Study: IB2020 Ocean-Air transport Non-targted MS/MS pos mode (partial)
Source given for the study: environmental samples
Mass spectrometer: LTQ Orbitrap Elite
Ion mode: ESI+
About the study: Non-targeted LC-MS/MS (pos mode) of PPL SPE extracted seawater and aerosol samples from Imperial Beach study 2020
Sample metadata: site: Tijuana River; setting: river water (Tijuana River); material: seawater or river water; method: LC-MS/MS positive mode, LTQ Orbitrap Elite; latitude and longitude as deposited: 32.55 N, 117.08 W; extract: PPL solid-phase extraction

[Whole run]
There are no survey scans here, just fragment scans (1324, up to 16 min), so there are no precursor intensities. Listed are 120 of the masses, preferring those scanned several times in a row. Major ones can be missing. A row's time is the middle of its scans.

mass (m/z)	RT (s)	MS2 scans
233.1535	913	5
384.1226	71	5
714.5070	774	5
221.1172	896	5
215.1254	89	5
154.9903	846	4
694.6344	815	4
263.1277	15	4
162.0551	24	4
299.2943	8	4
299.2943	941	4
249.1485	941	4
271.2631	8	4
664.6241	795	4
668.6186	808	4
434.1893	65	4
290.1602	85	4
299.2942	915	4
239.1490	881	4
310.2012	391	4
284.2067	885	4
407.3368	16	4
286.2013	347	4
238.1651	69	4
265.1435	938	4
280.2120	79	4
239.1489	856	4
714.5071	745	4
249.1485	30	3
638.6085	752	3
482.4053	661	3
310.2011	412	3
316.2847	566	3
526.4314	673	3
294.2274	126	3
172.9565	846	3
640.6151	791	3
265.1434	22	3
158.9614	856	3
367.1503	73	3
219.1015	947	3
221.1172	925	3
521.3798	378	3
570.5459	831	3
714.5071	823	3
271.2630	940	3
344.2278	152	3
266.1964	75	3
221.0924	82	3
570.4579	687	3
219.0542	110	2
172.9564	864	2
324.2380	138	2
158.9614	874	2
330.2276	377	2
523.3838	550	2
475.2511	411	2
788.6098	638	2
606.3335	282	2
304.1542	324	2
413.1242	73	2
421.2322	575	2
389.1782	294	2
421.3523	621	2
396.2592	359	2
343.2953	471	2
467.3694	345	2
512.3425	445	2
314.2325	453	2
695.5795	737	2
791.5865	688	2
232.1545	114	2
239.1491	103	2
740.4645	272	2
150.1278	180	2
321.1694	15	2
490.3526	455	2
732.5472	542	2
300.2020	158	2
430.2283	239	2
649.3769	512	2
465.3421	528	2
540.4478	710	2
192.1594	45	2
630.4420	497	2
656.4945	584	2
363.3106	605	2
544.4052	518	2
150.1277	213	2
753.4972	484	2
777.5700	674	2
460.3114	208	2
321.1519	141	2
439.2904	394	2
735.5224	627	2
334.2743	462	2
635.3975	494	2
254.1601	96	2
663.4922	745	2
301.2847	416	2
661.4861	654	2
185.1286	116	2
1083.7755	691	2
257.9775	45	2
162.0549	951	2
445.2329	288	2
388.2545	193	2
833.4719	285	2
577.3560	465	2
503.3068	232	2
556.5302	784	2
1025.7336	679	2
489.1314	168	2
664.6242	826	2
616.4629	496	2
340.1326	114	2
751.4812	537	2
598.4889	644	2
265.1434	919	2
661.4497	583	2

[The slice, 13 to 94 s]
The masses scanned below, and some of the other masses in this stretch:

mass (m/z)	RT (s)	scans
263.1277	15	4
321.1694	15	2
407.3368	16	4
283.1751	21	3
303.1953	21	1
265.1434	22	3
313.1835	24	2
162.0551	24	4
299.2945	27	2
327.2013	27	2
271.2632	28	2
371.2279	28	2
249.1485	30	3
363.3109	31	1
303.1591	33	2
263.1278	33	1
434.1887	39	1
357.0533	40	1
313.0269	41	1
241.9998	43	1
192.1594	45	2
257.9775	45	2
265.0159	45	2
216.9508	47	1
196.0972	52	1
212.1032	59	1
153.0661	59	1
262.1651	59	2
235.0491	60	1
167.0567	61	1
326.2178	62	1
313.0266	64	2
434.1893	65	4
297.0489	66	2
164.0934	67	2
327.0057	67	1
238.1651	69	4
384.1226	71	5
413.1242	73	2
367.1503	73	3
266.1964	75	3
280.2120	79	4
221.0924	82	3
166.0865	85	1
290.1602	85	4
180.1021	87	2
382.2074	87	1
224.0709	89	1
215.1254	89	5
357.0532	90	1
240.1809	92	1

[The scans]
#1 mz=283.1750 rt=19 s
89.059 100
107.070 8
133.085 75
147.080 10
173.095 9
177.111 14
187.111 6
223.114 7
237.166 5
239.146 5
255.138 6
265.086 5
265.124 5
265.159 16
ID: Candidate ion formulas, none certain: C12H27O7+ 0.85. The first would be C12H26O7 as [M+H]+. Assuming C12H27O7+: fragments: 177.111 C8H17O4+, 147.080 C10H11O+, 133.085 C6H13O3+, 107.070 C4H11O3+, 89.059 C4H9O2+. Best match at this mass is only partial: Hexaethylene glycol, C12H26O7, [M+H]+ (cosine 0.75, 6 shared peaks).

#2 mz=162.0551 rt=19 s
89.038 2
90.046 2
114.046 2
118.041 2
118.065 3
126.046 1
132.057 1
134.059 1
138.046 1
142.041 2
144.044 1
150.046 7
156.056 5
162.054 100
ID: Composition C9H8NO2+; not identified further.

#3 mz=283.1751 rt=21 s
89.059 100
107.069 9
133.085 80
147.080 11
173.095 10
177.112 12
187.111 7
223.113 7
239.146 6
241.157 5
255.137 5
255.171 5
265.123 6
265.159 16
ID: Candidate ion formulas, none certain: C12H27O7+ 0.66. The first would be C12H26O7 as [M+H]+. Assuming C12H27O7+: peaks explained: 177.112 C8H17O4+, 147.080 C10H11O+, 133.085 C6H13O3+, 107.069 C4H11O3+, 89.059 C4H9O2+. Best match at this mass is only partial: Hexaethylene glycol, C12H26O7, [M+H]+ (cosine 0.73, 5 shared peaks).

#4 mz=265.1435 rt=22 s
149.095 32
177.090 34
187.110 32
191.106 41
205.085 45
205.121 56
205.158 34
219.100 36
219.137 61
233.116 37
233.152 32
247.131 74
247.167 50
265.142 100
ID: Likely formula C15H20O4 ([M+H]+, ion C15H21O4+).
Peak assignments: 149.095 C10H13O+; 177.090 C11H13O2+; 191.106 C12H15O2+; 205.085 C12H13O3+; 205.121 C13H17O2+; 219.100 C13H15O3+; 219.137 C14H19O2+; 233.116 C14H17O3+; 247.131 C15H19O3+; 265.142 precursor

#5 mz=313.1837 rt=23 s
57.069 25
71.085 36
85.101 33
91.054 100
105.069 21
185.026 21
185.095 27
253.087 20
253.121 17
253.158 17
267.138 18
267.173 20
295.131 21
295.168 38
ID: Fragments with one fitting formula: 105.069 C8H9+, 91.054 C7H7+, 85.101 C6H13+, 71.085 C5H11+, 57.069 C4H9+. Often a marker: 91.054 (benzyl or tropylium); isomers are possible. No confident formula. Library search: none.

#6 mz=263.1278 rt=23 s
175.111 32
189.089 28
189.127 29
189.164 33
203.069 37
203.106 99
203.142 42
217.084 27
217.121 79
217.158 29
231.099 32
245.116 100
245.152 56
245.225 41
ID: Mass differences fit H2O to 245.116, CH4O to 231.099, CH2O2 to 217.121, C2H4O2 to 203.106. Candidate ion formulas, none certain: C15H19O4+ 0.91. Assuming C15H19O4+: peaks explained: 245.116 C15H17O3+, 217.121 C14H17O2+, 217.084 C13H13O3+, 203.106 C13H15O2+, 203.069 C12H11O3+, 189.127 C13H17O+, 189.089 C12H13O2+, 175.111 C12H15O+. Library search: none.

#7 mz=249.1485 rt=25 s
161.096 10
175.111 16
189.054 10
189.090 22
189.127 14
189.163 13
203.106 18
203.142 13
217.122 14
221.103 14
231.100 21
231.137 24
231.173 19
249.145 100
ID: Mass differences fit H2O to 231.137, CH4O to 217.122, C2H6O to 203.106, C2H4O2 to 189.127. No confident formula. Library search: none.

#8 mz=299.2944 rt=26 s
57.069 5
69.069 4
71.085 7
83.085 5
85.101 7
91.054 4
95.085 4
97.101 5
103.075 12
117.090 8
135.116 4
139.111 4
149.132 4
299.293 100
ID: [M+H]+ of C19H38O2; a weak lead is Methyl stearate, CCCCCCCCCCCCCCCCCC(=O)OC or something close to it.
Possible structures for C19H38O2 [M+H]+ (probability): 27% Methyl stearate, CCCCCCCCCCCCCCCCCC(=O)OC; 73% not listed
Peak assignments: 57.069 C4H9+; 69.069 C5H9+; 71.085 C5H11+; 83.085 C6H11+; 85.101 C6H13+; 95.085 C7H11+; 97.101 C7H13+; 103.075 C5H11O2+; 117.090 C6H13O2+; 135.116 C10H15+; 139.111 C9H15O+; 149.132 C11H17+; 299.293 precursor

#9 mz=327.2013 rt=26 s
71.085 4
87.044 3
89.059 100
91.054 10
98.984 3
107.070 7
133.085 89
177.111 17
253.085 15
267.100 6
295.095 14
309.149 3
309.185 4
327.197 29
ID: Likely heptaethylene glycol, OCCOCCOCCOCCOCCOCCOCCO or a close isomer (C14H30O8, [M+H]+).
Possible structures for C14H30O8 [M+H]+ (probability): 44% heptaethylene glycol, OCCOCCOCCOCCOCCOCCOCCO; 56% not listed
Peak assignments: 89.059 C4H9O2+; 91.054 C7H7+; 107.070 C4H11O3+; 133.085 C6H13O3+; 177.111 C8H17O4+; 327.197 precursor

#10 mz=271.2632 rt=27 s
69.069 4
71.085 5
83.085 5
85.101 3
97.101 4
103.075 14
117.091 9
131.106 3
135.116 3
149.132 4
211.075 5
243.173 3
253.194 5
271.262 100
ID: Likely formula C17H34O2 ([M+H]+, ion C17H35O2+).
Possible structures for C17H34O2 [M+H]+ (probability): 13% Methyl hexadecanoate, CCCCCCCCCCCCCCCC(=O)OC; 87% not listed
Peak assignments: 69.069 C5H9+; 71.085 C5H11+; 83.085 C6H11+; 85.101 C6H13+; 97.101 C7H13+; 103.075 C5H11O2+; 117.091 C6H13O2+; 131.106 C7H15O2+; 135.116 C10H15+; 149.132 C11H17+; 271.262 precursor

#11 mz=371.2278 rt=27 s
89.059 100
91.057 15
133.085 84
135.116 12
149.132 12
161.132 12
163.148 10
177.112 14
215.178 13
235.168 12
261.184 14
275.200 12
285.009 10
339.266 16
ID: Tentative composition C16H35O9+. This scan alone may not settle the call.
Peak assignments: 89.059 C4H9O2+; 133.085 C6H13O3+; 135.116 C10H15+; 149.132 C11H17+; 161.132 C12H17+; 163.148 C12H19+; 177.112 C8H17O4+; 235.168 C15H23O2+

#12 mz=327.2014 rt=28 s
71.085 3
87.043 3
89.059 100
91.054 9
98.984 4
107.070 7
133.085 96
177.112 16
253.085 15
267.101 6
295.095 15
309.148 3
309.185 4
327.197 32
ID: Likely heptaethylene glycol, OCCOCCOCCOCCOCCOCCOCCO or a close isomer (C14H30O8, [M+H]+).
Possible structures for C14H30O8 [M+H]+ (probability): 44% heptaethylene glycol, OCCOCCOCCOCCOCCOCCOCCO; 56% not listed
Peak assignments: 89.059 C4H9O2+; 91.054 C7H7+; 107.070 C4H11O3+; 133.085 C6H13O3+; 177.112 C8H17O4+; 327.197 precursor

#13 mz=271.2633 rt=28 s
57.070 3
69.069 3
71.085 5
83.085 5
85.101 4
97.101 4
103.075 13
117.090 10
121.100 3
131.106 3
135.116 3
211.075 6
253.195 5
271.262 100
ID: Likely formula C17H34O2 ([M+H]+, ion C17H35O2+). Class: Fatty Acyls.
Possible structures for C17H34O2 [M+H]+ (probability): 13% Methyl hexadecanoate, CCCCCCCCCCCCCCCC(=O)OC; 87% not listed
Peak assignments: 57.070 C4H9+; 69.069 C5H9+; 71.085 C5H11+; 83.085 C6H11+; 85.101 C6H13+; 97.101 C7H13+; 103.075 C5H11O2+; 117.090 C6H13O2+; 121.100 C9H13+; 131.106 C7H15O2+; 135.116 C10H15+; 271.262 precursor

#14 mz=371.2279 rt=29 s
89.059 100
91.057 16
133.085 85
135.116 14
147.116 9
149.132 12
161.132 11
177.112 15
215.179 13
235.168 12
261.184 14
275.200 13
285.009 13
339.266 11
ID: Tentative composition C16H35O9+. This scan alone may not settle the call.
Peak assignments: 89.059 C4H9O2+; 133.085 C6H13O3+; 135.116 C10H15+; 147.116 C11H15+; 149.132 C11H17+; 161.132 C12H17+; 177.112 C8H17O4+; 235.168 C15H23O2+

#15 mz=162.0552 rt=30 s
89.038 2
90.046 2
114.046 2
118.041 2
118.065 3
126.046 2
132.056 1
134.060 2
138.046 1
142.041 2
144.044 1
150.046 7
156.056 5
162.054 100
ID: Composition C9H8NO2+; not identified further.

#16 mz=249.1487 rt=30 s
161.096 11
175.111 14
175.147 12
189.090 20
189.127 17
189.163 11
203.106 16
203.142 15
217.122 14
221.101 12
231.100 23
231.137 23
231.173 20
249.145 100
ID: Mass differences fit H2O to 231.137, CH2O2 to 203.142, C2H6O to 203.106, C2H4O2 to 189.127. No confident formula. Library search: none.

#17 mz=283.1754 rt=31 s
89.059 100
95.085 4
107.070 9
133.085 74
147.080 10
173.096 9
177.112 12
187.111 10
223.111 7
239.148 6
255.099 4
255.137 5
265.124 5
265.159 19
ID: Candidate ion formulas, none certain: C12H27O7+ 0.73. The first would be C12H26O7 as [M+H]+. Assuming C12H27O7+: assigned ions: 239.148 C10H23O6+, 177.112 C8H17O4+, 147.080 C10H11O+, 133.085 C6H13O3+, 107.070 C4H11O3+, 95.085 C7H11+, 89.059 C4H9O2+. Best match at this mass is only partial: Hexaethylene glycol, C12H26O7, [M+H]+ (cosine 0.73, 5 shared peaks).

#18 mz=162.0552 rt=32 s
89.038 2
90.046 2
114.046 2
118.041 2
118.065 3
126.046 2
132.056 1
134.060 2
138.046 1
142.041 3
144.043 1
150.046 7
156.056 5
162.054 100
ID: Composition C9H8NO2+; not identified further.

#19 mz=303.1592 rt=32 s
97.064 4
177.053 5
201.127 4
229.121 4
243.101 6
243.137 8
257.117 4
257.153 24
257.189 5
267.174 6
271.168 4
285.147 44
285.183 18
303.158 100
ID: Composition C18H23O4+; not identified further. May be an in-source fragment.
Peak assignments: 97.064 C6H9O+; 177.053 C10H9O3+; 201.127 C14H17O+; 229.121 C15H17O2+; 243.101 C15H15O3+; 243.137 C16H19O2+; 257.117 C16H17O3+; 257.153 C17H21O2+; 285.147 C18H21O3+; 303.158 precursor

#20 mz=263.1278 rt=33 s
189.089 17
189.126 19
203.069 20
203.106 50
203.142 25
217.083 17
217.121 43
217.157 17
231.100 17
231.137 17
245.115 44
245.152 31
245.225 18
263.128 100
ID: Composition C15H19O4+; not identified further.
Peak assignments: 189.126 C13H17O+; 203.069 C12H11O3+; 203.106 C13H15O2+; 217.121 C14H17O2+; 231.100 C14H15O3+; 263.128 precursor

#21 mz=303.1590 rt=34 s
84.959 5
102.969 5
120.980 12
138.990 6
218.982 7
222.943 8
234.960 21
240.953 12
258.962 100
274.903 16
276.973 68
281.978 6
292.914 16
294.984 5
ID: Composition C18H23O4+; not identified further. This scan alone may not settle the call. Much of the strong signal is not assigned to this ion.

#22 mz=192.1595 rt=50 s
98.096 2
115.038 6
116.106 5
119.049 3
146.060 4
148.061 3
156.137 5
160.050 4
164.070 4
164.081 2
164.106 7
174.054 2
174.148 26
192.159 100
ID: Likely formula C9H21NO3 ([M+H]+, ion C9H22NO3+).
Possible structures for C9H21NO3 [M+H]+ (probability): 17% Triisopropanolamine, CC(O)CN(CC(C)O)CC(C)O; 83% not listed
Peak assignments: 98.096 C6H12N+; 116.106 C6H14NO+; 156.137 C9H18NO+; 174.148 C9H20NO2+; 192.159 precursor

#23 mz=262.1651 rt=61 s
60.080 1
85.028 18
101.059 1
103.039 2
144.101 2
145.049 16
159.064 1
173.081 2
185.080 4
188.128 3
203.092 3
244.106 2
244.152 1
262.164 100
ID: CAR 5:0;O, C12H23NO5, [M+H]+; acylcarnitine by its class-specific fragments. Only the carbons, unsaturation and extra oxygens of the chain are known.
Peak assignments: 60.080 C3H10N+; 85.028 C4H5O2+; 101.059 C5H9O2+; 103.039 C4H7O3+; 144.101 C7H14NO2+; 145.049 C6H9O4+; 159.064 C7H11O4+; 173.081 C8H13O4+; 185.080 C9H13O4+; 188.128 C9H18NO3+; 262.164 precursor

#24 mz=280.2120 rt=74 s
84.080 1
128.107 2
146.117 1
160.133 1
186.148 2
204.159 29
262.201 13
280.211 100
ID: Likely formula C13H29NO5 ([M+H]+, ion C13H30NO5+).
Peak assignments: 128.107 C7H14NO+; 160.133 C8H18NO2+; 186.148 C10H20NO2+; 204.159 C10H22NO3+; 262.201 C13H28NO4+; 280.211 precursor

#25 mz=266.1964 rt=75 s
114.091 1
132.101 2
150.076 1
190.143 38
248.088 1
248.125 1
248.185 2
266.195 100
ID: Tentative composition C12H28NO5+.
Peak assignments: 132.101 C6H14NO2+; 190.143 C9H20NO3+; 248.185 C12H26NO4+; 266.195 precursor

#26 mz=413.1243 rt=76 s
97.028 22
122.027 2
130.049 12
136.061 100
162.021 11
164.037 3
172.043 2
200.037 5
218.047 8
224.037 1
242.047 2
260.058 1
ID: Likely formula C15H20N6O6S ([M+H]+, ion C15H21N6O6S+).
Possible structures for C15H20N6O6S [M+H]+ (probability): 22% CC(=O)NC(CSCC1OC(n2cnc3c(N)ncnc32)C(O)C1O)C(=O)O (in silico); 78% not listed
Peak assignments: 97.028 C5H5O2+; 130.049 C5H8NO3+; 136.061 C5H6N5+; 162.021 C5H8NO3S+; 200.037 C8H10NO3S+; 218.047 C8H12NO4S+

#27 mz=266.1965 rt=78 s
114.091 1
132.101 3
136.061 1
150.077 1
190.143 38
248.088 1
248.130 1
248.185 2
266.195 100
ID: Likely formula C12H27NO5 ([M+H]+, ion C12H28NO5+).
Possible structures for C12H27NO5 [M+H]+ (probability): 15% CC(O)COCCN(CCO)CCOCC(C)O (in silico); 5% OCCCOCCN(CCO)CCOCCCO (in silico); 80% not listed
Peak assignments: 132.101 C6H14NO2+; 190.143 C9H20NO3+; 248.185 C12H26NO4+; 266.195 precursor

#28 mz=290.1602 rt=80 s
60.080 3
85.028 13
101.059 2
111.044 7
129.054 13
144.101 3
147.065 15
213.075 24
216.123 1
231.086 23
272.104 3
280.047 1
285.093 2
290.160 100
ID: Level 3: CAR 6:1;O2 | C13H23NO6 | [M+H]+. Only the carbons, unsaturation and extra oxygens of the chain are known.
Peak assignments: 60.080 C3H10N+; 85.028 C4H5O2+; 101.059 C5H9O2+; 111.044 C6H7O2+; 129.054 C6H9O3+; 144.101 C7H14NO2+; 147.065 C6H11O4+; 213.075 C10H13O5+; 231.086 C10H15O6+; 290.160 precursor

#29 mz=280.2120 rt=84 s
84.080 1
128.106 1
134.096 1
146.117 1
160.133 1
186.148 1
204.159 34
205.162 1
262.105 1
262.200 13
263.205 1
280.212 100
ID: Likely formula C13H29NO5 ([M+H]+, ion C13H30NO5+).
Peak assignments: 160.133 C8H18NO2+; 204.159 C10H22NO3+; 262.200 C13H28NO4+; 280.212 precursor

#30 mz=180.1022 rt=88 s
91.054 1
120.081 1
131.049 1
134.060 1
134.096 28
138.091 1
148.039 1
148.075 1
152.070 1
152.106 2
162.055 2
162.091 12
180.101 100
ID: Composition C10H14NO2+; not identified further.
Peak assignments: 134.096 C9H12N+; 152.106 C9H14NO+; 162.091 C10H12NO+; 180.101 precursor

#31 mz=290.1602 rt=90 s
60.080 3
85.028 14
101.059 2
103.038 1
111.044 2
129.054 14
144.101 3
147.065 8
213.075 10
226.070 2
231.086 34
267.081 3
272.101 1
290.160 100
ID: acylcarnitine; CAR 6:1;O2; C13H23NO6; [M+H]+. Only the carbons, unsaturation and extra oxygens of the chain are known.
Peak assignments: 60.080 C3H10N+; 85.028 C4H5O2+; 101.059 C5H9O2+; 103.038 C4H7O3+; 111.044 C6H7O2+; 129.054 C6H9O3+; 144.101 C7H14NO2+; 147.065 C6H11O4+; 213.075 C10H13O5+; 231.086 C10H15O6+; 290.160 precursor

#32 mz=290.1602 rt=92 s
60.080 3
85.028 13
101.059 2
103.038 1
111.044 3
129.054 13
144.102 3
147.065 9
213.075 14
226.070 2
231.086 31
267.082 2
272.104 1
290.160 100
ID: Level 3: CAR 6:1;O2 | C13H23NO6 | [M+H]+.
Peak assignments: 60.080 C3H10N+; 85.028 C4H5O2+; 101.059 C5H9O2+; 103.038 C4H7O3+; 111.044 C6H7O2+; 129.054 C6H9O3+; 144.102 C7H14NO2+; 147.065 C6H11O4+; 213.075 C10H13O5+; 231.086 C10H15O6+; 290.160 precursor

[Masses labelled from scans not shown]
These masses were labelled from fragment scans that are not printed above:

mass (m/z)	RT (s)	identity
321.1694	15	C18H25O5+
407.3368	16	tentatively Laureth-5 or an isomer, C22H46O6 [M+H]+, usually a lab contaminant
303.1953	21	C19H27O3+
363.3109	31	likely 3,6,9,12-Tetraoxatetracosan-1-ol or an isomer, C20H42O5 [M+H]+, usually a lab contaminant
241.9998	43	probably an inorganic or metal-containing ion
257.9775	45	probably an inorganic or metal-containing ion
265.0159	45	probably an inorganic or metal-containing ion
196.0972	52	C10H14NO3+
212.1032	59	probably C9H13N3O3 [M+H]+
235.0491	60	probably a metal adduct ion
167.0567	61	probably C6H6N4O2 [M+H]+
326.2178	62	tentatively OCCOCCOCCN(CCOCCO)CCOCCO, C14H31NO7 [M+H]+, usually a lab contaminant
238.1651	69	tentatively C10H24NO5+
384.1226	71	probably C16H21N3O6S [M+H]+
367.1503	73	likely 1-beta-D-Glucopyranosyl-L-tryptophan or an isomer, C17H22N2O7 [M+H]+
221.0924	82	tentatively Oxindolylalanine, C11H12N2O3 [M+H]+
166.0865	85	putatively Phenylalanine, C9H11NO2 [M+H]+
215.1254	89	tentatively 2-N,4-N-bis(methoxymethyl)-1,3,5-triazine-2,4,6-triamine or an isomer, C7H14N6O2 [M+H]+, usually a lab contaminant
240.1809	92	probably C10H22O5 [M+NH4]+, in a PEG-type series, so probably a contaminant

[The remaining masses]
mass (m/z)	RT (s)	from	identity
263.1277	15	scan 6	unlabelled
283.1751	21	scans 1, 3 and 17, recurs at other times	unlabelled (perhaps background, or a peak's tail)
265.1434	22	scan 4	probably C15H20O4 [M+H]+
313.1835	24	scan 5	unlabelled
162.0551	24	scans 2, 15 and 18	probably C9H8NO2+
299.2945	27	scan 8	tentatively Methyl stearate or an isomer, C19H38O2 [M+H]+
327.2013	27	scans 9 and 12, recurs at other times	likely heptaethylene glycol or an isomer, C14H30O8 [M+H]+, usually a lab contaminant (perhaps background, or a peak's tail)
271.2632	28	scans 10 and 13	probably C17H34O2 [M+H]+
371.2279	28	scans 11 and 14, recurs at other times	tentatively C16H35O9+ (perhaps background, or a peak's tail)
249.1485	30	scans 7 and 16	unlabelled
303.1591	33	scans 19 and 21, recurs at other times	C18H23O4+ (perhaps background, or a peak's tail)
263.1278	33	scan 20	C15H19O4+
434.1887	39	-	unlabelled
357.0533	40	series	probably an ethoxylated polymer, one of a series with steps of C2H4O
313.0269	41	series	probably an ethoxylated polymer, one of a series with steps of C2H4O
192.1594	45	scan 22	probably C9H21NO3 [M+H]+
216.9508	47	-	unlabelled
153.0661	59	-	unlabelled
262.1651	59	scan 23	CAR 5:0;O, C12H23NO5 [M+H]+
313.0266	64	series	probably an ethoxylated polymer, one of a series with steps of C2H4O
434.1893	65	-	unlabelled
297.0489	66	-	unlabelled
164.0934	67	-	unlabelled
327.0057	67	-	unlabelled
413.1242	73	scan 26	probably C15H20N6O6S [M+H]+
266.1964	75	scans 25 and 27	probably C12H27NO5 [M+H]+
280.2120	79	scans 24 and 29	probably C13H29NO5 [M+H]+
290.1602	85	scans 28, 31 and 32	CAR 6:1;O2, C13H23NO6 [M+H]+
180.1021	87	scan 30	C10H14NO2+
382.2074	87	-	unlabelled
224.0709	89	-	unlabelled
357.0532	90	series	probably an ethoxylated polymer, one of a series with steps of C2H4O